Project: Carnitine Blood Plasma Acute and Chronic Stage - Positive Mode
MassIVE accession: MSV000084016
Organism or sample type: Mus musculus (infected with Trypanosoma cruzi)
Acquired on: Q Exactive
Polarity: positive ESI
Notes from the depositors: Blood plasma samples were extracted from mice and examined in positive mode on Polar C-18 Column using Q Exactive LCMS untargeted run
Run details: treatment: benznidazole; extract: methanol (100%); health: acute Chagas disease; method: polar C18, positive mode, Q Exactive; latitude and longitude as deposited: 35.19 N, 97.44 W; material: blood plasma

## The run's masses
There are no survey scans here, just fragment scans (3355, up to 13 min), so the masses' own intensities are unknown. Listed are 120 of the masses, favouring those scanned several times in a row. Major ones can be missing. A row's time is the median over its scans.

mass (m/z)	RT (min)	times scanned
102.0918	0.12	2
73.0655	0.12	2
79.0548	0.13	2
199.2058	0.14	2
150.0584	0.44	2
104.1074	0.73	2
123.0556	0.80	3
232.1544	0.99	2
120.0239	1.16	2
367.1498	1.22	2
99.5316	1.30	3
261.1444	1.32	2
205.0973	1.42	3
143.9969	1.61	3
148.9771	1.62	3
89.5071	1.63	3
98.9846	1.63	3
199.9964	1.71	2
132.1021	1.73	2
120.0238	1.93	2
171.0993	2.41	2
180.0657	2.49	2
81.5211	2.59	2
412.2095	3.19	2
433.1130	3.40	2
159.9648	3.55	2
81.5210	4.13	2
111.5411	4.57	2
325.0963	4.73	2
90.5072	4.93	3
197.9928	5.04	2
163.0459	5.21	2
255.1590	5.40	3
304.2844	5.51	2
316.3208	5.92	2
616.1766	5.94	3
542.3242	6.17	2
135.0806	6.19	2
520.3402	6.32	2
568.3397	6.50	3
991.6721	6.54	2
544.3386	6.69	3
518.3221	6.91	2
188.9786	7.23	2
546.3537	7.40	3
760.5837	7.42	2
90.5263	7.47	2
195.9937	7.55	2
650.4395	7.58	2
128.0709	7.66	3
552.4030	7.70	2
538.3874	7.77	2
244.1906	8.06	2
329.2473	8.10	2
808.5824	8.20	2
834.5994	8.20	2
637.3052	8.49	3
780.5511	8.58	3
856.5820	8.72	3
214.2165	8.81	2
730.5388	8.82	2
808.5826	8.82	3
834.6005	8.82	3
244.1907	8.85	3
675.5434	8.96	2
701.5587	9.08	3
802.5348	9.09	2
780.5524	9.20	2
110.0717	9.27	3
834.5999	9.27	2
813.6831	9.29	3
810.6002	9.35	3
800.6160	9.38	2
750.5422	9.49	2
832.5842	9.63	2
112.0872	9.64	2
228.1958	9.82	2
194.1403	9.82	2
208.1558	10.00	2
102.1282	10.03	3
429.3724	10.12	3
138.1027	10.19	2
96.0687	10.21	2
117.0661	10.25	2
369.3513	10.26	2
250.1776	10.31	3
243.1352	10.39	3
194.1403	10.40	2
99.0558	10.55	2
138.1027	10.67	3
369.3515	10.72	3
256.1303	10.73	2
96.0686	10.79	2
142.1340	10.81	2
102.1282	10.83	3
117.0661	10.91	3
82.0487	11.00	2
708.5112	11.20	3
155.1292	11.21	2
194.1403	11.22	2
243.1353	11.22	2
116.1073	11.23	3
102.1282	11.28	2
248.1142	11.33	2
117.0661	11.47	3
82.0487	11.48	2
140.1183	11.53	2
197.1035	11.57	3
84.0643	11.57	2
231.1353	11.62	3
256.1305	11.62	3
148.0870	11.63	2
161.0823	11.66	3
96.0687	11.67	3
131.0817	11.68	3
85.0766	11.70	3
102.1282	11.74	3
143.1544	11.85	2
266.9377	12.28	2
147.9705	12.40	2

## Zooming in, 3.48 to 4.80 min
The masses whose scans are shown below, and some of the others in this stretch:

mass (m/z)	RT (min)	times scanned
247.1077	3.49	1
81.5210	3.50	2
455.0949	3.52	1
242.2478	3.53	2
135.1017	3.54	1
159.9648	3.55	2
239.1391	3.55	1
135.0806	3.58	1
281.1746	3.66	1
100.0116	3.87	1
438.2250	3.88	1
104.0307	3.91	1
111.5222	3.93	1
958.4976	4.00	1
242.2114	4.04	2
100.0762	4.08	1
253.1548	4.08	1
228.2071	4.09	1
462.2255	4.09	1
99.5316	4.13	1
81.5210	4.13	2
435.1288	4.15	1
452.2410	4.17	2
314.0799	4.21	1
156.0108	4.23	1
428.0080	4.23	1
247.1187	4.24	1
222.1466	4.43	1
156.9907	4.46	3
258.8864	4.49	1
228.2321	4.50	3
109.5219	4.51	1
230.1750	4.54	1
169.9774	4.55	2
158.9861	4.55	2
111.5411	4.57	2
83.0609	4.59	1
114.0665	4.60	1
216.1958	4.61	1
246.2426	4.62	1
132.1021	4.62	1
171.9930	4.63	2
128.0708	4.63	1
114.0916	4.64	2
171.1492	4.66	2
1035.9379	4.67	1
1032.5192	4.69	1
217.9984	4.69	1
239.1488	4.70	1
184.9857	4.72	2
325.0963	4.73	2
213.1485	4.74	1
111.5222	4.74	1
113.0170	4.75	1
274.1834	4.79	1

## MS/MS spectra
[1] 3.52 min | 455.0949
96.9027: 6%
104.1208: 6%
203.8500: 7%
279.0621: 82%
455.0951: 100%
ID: Ion formula C21H20NaO10+; adduct and structure open. This ion alone may not settle the call.

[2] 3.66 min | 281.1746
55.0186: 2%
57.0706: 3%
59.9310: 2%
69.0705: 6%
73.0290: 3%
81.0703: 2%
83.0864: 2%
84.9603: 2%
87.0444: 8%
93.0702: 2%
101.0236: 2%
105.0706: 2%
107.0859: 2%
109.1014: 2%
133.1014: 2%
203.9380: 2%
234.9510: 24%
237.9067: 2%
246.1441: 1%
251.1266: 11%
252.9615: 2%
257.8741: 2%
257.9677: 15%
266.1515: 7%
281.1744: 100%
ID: By mass alone: 133.1014 C10H13+, 109.1014 C8H13+, 107.0859 C8H11+, 105.0706 C8H9+, 101.0236 C4H5O3+, 93.0702 C7H9+, 87.0444 C4H7O2+, 83.0864 C6H11+, 81.0703 C6H9+, 73.0290 C3H5O2+, 69.0705 C5H9+, 57.0706 C4H9+, 55.0186 C3H3O+.

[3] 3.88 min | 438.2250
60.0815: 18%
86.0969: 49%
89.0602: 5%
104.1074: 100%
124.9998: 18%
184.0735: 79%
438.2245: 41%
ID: Ion C19H37NO8P+, likely [M+H]+ of C19H36NO8P; structure open.
Peaks: 60.0815 = C3H10N+; 86.0969 = C5H12N+; 89.0602 = C4H9O2+; 104.1074 = C5H14NO+; 124.9998 = C2H6O4P+; 184.0735 = C5H15NO4P+; 438.2245 = C19H37NO8P+ (precursor)

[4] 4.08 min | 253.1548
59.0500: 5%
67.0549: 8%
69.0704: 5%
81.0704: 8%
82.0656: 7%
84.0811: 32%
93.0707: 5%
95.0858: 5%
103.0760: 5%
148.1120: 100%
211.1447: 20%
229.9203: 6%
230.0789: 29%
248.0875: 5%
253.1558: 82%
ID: Tentative composition C13H21N2O3+. Likely class: Carboxylic acids and derivatives.
Peaks: 59.0500 = C3H7O+; 67.0549 = C5H7+; 69.0704 = C5H9+; 81.0704 = C6H9+; 82.0656 = C5H8N+; 84.0811 = C5H10N+; 93.0707 = C7H9+; 95.0858 = C7H11+; 103.0760 = C5H11O2+; 148.1120 = C10H14N+; 211.1447 = C11H19N2O2+ (C2H2O lost); 253.1558 = C13H21N2O3+ (precursor)

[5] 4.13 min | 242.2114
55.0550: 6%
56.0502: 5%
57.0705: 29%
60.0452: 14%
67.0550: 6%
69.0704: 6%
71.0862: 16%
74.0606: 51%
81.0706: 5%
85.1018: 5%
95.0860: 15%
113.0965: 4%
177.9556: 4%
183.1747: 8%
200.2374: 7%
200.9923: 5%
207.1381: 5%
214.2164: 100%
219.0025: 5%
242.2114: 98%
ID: Ion formula C14H28NO2+; adduct and structure open.
Peaks: 55.0550 = C4H7+; 56.0502 = C3H6N+; 57.0705 = C4H9+; 60.0452 = C2H6NO+; 67.0550 = C5H7+; 69.0704 = C5H9+; 71.0862 = C5H11+; 74.0606 = C3H8NO+; 81.0706 = C6H9+; 85.1018 = C6H13+; 95.0860 = C7H11+; 113.0965 = C7H13O+; 183.1747 = C12H23O+ (C2H5NO lost); 214.2164 = C13H28NO+ (CO lost); 242.2114 = C14H28NO2+ (precursor)

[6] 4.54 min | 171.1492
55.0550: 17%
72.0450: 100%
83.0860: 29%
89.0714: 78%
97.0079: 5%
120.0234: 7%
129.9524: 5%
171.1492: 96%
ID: Ion C9H19N2O+, likely [M+H]+ of C9H18N2O; structure open.
Peaks: 55.0550 = C4H7+; 72.0450 = C3H6NO+ (C6H13N lost); 83.0860 = C6H11+ (C3H8N2O lost); 89.0714 = C3H9N2O+ (C6H10 lost); 171.1492 = C9H19N2O+ (precursor)
Candidates for C9H18N2O [M+H]+, with the chance of each: 3-Cyclohexyl-1,1-dimethylurea, CN(C)C(=O)NC1CCCCC1 (0.28); other (0.72)

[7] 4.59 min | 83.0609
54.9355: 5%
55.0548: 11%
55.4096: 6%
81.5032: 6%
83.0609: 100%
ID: Tentative composition C4H7N2+. Possibly formed in the source.

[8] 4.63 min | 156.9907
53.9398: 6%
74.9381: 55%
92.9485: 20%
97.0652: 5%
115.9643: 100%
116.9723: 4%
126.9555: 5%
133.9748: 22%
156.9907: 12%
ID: Likely inorganic or metal-containing ion.

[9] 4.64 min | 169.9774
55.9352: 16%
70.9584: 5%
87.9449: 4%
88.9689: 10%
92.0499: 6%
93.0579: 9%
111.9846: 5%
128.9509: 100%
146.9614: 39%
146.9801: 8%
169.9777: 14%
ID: Likely inorganic or metal-containing ion.

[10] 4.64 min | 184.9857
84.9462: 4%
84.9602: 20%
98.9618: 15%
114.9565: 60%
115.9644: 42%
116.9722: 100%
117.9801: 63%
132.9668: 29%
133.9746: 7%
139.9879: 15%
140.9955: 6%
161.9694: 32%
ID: Likely inorganic or metal-containing ion.

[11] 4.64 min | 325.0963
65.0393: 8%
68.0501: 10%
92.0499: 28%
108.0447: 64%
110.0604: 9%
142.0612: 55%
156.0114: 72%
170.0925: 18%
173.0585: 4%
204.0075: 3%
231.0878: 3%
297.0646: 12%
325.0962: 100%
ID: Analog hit: sulfacytine | CCn1ccc(NS(=O)(=O)c2ccc(N)cc2)nc1=O | [M+H]+ | delta +30.0106 | +CH2O. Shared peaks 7, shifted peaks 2. So [M+H]+ of C13H16N4O4S. The link is tentative.
Peaks: 65.0393 = C5H5+; 68.0501 = C4H6N+; 92.0499 = C6H6N+; 108.0447 = C6H6NO+; 110.0604 = C6H8NO+; 142.0612 = C5H8N3O2+; 156.0114 = C6H6NO2S+; 170.0925 = C7H12N3O2+; 325.0962 = C13H17N4O4S+ (precursor)

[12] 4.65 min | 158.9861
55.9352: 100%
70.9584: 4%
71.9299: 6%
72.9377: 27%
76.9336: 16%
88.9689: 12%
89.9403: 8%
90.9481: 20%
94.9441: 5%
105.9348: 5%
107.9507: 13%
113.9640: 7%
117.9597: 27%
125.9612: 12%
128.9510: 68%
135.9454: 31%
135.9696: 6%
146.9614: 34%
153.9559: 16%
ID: Likely inorganic or metal-containing ion.

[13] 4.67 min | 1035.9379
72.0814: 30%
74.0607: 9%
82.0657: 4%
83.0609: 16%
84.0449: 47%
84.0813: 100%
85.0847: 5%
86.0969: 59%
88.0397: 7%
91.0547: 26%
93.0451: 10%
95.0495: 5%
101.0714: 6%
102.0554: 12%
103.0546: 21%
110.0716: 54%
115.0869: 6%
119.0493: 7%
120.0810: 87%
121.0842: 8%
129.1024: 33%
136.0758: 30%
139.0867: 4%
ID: By mass alone: 120.0810 C8H10N+, 115.0869 C5H11N2O+, 110.0716 C5H8N3+, 103.0546 C8H7+, 102.0554 C4H8NO2+, 101.0714 C4H9N2O+, 95.0495 C6H7O+, 93.0451 C5H5N2+, 91.0547 C7H7+, 88.0397 C3H6NO2+, 86.0969 C5H12N+, 84.0813 C5H10N+, 84.0449 C4H6NO+, 83.0609 C4H7N2+, 74.0607 C3H8NO+, 72.0814 C4H10N+. Commonly read as 120.0810 (phenylalanine immonium), 110.0716 (histidine immonium), 91.0547 (benzyl or tropylium), though other structures fit.

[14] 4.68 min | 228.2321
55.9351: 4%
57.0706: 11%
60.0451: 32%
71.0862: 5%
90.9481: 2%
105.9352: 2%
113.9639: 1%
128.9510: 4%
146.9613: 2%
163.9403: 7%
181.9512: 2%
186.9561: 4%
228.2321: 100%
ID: Ion C14H30NO+, likely [M+H]+ of C14H29NO; structure open. This scan alone may not settle the call.
Peaks: 57.0706 = C4H9+; 60.0451 = C2H6NO+; 71.0862 = C5H11+; 228.2321 = C14H30NO+ (precursor)
Candidates for C14H29NO [M+H]+, with the chance of each: N-dodecylacetamide, CCCCCCCCCCCCNC(C)=O (0.43); other (0.57)

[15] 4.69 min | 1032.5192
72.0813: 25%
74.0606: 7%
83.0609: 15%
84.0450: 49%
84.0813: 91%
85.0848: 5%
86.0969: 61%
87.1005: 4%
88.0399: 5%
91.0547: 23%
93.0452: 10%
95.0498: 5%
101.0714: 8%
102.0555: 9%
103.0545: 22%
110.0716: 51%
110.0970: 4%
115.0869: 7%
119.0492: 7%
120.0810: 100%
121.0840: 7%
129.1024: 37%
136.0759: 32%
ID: By mass alone: 120.0810 C8H10N+, 115.0869 C5H11N2O+, 110.0716 C5H8N3+, 103.0545 C8H7+, 102.0555 C4H8NO2+, 101.0714 C4H9N2O+, 95.0498 C6H7O+, 93.0452 C5H5N2+, 91.0547 C7H7+, 88.0399 C3H6NO2+, 86.0969 C5H12N+, 84.0813 C5H10N+, 84.0450 C4H6NO+, 83.0609 C4H7N2+, 74.0606 C3H8NO+, 72.0813 C4H10N+. Commonly read as 120.0810 (phenylalanine immonium), 110.0716 (histidine immonium), 91.0547 (benzyl or tropylium), though other structures fit.

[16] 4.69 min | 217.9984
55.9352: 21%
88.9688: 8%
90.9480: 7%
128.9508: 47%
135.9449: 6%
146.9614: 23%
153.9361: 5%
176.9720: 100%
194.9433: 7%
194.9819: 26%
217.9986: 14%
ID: Likely inorganic or metal-containing ion.

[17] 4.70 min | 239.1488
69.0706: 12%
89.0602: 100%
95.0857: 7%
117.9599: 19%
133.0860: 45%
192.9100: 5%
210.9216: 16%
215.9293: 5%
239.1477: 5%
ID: [M+H]+ of C10H22O6, probably pentaethylene glycol, OCCOCCOCCOCCOCCO.
Peaks: 69.0706 = C5H9+; 89.0602 = C4H9O2+ (piece *CCOCCO); 95.0857 = C7H11+; 133.0860 = C6H13O3+ (piece *CCOCCOCCO); 239.1477 = C10H23O6+ (precursor)
Candidates for C10H22O6 [M+H]+, with the chance of each: pentaethylene glycol, OCCOCCOCCOCCOCCO (0.86); other (0.14)

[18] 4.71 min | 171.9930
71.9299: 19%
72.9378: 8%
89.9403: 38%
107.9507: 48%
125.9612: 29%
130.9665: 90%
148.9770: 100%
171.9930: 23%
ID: Likely inorganic or metal-containing ion.

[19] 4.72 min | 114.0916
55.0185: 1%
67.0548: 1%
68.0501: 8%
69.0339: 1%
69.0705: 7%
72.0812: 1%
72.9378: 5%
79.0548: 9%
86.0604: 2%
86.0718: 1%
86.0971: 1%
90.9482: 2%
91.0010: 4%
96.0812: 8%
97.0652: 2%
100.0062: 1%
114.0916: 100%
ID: Ion formula C6H12NO+; adduct and structure open.
Peaks: 55.0185 = C3H3O+ (C3H9N lost); 67.0548 = C5H7+ (CH5NO lost); 68.0501 = C4H6N+ (C2H6O lost); 69.0339 = C4H5O+ (C2H7N lost); 69.0705 = C5H9+ (CH3NO lost); 72.0812 = C4H10N+ (C2H2O lost); 79.0548 = C6H7+ (H2O + NH3 lost); 86.0604 = C4H8NO+ (C2H4 lost); 86.0971 = C5H12N+ (CO lost); 96.0812 = C6H10N+ (H2O lost); 97.0652 = C6H9O+ (NH3 lost); 114.0916 = C6H12NO+ (precursor)

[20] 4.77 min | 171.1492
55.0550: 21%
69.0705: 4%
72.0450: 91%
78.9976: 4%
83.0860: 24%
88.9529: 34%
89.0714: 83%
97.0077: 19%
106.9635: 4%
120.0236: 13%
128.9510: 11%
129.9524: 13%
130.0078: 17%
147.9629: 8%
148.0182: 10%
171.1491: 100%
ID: Ion C9H19N2O+, likely [M+H]+ of C9H18N2O; structure open.
Peaks: 55.0550 = C4H7+; 69.0705 = C5H9+; 72.0450 = C3H6NO+ (C6H13N lost); 83.0860 = C6H11+ (C3H8N2O lost); 89.0714 = C3H9N2O+ (C6H10 lost); 171.1491 = C9H19N2O+ (precursor)
Candidates for C9H18N2O [M+H]+, with the chance of each: 3-Cyclohexyl-1,1-dimethylurea, CN(C)C(=O)NC1CCCCC1 (0.28); other (0.72)

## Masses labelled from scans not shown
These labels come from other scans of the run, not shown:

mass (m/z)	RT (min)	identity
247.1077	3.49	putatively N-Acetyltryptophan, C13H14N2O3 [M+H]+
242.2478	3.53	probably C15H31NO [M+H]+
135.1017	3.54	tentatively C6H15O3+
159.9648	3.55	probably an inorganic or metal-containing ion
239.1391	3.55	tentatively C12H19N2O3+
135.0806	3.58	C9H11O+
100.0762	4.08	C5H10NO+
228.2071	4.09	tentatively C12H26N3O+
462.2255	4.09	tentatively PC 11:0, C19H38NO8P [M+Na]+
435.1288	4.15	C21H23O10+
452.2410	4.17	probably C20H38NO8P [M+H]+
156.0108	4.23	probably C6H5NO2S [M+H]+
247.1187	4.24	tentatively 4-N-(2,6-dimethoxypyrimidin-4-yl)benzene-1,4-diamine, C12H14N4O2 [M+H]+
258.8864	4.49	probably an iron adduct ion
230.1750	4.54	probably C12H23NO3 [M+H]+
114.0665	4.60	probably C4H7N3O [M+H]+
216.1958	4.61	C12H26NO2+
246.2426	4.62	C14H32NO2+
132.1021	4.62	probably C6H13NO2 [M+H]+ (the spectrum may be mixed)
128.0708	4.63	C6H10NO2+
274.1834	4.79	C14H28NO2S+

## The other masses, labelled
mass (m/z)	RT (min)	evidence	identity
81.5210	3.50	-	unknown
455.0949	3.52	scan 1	probably C21H20NaO10+
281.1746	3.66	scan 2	unknown
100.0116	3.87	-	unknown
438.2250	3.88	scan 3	probably C19H36NO8P [M+H]+
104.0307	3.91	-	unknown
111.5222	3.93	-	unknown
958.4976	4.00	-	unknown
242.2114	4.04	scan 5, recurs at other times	C14H28NO2+ (perhaps background, or a peak's tail)
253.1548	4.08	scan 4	tentatively C13H21N2O3+
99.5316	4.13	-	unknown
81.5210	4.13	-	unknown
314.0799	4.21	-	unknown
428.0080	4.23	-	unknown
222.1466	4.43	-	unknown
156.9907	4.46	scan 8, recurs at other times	probably an inorganic or metal-containing ion (perhaps background, or a peak's tail)
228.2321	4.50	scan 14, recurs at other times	probably C14H29NO [M+H]+ (perhaps background, or a peak's tail)
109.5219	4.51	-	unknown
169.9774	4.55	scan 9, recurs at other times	probably an inorganic or metal-containing ion (perhaps background, or a peak's tail)
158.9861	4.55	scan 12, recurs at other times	probably an inorganic or metal-containing ion (perhaps background, or a peak's tail)
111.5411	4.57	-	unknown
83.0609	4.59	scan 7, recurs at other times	tentatively C4H7N2+ (perhaps background, or a peak's tail)
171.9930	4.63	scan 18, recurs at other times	probably an inorganic or metal-containing ion (perhaps background, or a peak's tail)
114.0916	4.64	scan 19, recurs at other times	C6H12NO+ (perhaps background, or a peak's tail)
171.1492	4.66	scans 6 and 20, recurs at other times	probably C9H18N2O [M+H]+ (perhaps background, or a peak's tail)
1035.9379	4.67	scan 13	unknown
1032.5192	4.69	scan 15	unknown
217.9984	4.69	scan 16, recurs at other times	probably an inorganic or metal-containing ion (perhaps background, or a peak's tail)
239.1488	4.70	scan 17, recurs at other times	likely pentaethylene glycol, C10H22O6 [M+H]+, usually a lab contaminant (perhaps background, or a peak's tail)
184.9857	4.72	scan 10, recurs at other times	probably an inorganic or metal-containing ion (perhaps background, or a peak's tail)
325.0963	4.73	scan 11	probably C13H16N4O4S [M+H]+
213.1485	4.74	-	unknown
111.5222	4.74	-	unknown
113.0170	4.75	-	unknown